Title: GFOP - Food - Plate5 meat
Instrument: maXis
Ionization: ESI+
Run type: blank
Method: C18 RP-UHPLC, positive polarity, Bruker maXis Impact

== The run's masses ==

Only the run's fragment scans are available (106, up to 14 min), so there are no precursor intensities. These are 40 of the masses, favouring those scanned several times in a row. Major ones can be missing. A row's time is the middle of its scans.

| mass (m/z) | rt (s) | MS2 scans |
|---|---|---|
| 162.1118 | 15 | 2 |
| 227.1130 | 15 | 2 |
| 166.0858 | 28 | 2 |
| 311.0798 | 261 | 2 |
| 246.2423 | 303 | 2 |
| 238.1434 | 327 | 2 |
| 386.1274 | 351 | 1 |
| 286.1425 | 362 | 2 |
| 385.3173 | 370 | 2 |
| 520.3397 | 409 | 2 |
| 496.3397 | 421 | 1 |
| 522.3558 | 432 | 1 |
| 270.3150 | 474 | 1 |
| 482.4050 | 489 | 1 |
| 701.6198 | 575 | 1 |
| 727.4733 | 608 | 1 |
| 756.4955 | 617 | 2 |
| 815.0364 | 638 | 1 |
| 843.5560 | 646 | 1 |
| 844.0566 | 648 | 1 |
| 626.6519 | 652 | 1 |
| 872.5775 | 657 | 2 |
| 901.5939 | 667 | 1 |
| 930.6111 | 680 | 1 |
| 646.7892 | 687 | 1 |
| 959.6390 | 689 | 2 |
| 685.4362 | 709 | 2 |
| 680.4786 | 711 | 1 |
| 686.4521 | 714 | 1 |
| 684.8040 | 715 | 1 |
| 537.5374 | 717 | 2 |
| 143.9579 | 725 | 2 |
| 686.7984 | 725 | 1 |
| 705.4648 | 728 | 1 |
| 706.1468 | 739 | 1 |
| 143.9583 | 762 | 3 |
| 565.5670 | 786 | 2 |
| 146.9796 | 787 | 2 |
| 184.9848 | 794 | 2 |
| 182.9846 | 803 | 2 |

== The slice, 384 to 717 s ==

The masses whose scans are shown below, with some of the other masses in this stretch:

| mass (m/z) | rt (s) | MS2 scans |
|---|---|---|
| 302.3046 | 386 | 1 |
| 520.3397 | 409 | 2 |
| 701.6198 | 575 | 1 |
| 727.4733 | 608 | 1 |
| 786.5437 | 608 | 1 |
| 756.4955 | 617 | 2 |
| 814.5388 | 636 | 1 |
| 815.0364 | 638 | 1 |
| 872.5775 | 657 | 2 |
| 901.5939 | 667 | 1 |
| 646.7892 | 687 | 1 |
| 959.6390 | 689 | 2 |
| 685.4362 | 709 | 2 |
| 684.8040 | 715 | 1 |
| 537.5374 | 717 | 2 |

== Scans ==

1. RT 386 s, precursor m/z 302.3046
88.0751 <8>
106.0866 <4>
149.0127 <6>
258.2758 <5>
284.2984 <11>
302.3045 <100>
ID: Likely formula C18H39NO2 ([M+H]+, ion C18H40NO2+).

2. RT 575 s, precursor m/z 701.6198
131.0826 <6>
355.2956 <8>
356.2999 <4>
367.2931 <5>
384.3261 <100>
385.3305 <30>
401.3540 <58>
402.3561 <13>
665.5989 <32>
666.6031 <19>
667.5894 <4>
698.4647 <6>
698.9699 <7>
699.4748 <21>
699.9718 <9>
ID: Tentative composition C44H81N2O4+. Class: Fatty Acyls.
Chance of each structure for C44H80N2O4 [M+H]+:
CCCCCCC(O)CCCCCCCCCCC(=O)NCc1cccc(CNC(=O)CCCCCCCCCCC(O)CCCCCC)c1 28%
CCCCCCC(O)CCCCCCCCCCC(=O)NCc1ccc(CNC(=O)CCCCCCCCCCC(O)CCCCCC)cc1 17%
CCCCCCCC(O)CCCCCCCCCC(=O)NCc1cccc(CNC(=O)CCCCCCCCCC(O)CCCCCCC)c1 3%
not listed 52%
Fragment ions:
666.6031: C44H78N2O2+•
665.5989: C44H77N2O2+ loss of 2 H2O
384.3261: C26H42NO+
367.2931: C21H39N2O3+
355.2956: C20H39N2O3+

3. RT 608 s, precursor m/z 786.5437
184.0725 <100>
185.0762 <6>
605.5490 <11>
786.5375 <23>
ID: Tentative composition C46H77NO7P+. Another ion of the same compound would help confirm this.
Fragment ions:
786.5375: precursor
605.5490: C39H73O4+ loss of C7H4NO3P
184.0725: C5H15NO4P+

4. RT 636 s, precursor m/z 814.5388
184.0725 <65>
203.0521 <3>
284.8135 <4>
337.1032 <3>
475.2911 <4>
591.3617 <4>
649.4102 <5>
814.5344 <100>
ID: Tentative composition C47H77NO8P+. Class: Glycerophospholipids. A better scan would help confirm this.
Fragment ions:
814.5344: precursor
337.1032: C13H22O8P+
184.0725: C5H15NO4P+

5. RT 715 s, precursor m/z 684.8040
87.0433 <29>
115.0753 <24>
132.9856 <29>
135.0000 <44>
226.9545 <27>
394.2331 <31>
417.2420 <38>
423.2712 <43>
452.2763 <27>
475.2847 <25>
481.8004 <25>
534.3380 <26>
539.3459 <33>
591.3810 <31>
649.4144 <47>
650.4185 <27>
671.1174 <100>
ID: Small ions: 115.0753 C6H11O2+, 87.0433 C4H7O2+.

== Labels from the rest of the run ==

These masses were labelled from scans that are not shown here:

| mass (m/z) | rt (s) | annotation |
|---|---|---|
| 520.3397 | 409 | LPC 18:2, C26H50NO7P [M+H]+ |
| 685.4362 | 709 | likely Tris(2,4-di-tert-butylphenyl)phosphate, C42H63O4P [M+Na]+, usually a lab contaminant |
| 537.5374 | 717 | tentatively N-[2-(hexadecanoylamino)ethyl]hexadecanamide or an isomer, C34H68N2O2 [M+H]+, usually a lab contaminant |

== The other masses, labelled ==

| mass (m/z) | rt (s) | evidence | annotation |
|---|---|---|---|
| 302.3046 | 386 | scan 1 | probably C18H39NO2 [M+H]+ |
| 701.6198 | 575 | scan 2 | tentatively C44H81N2O4+ |
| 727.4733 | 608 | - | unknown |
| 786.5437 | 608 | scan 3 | tentatively C46H77NO7P+ |
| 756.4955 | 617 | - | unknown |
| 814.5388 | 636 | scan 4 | tentatively C47H77NO8P+ |
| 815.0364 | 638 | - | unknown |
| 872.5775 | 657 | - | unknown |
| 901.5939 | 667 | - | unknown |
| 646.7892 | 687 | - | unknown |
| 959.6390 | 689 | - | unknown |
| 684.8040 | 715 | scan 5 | unknown |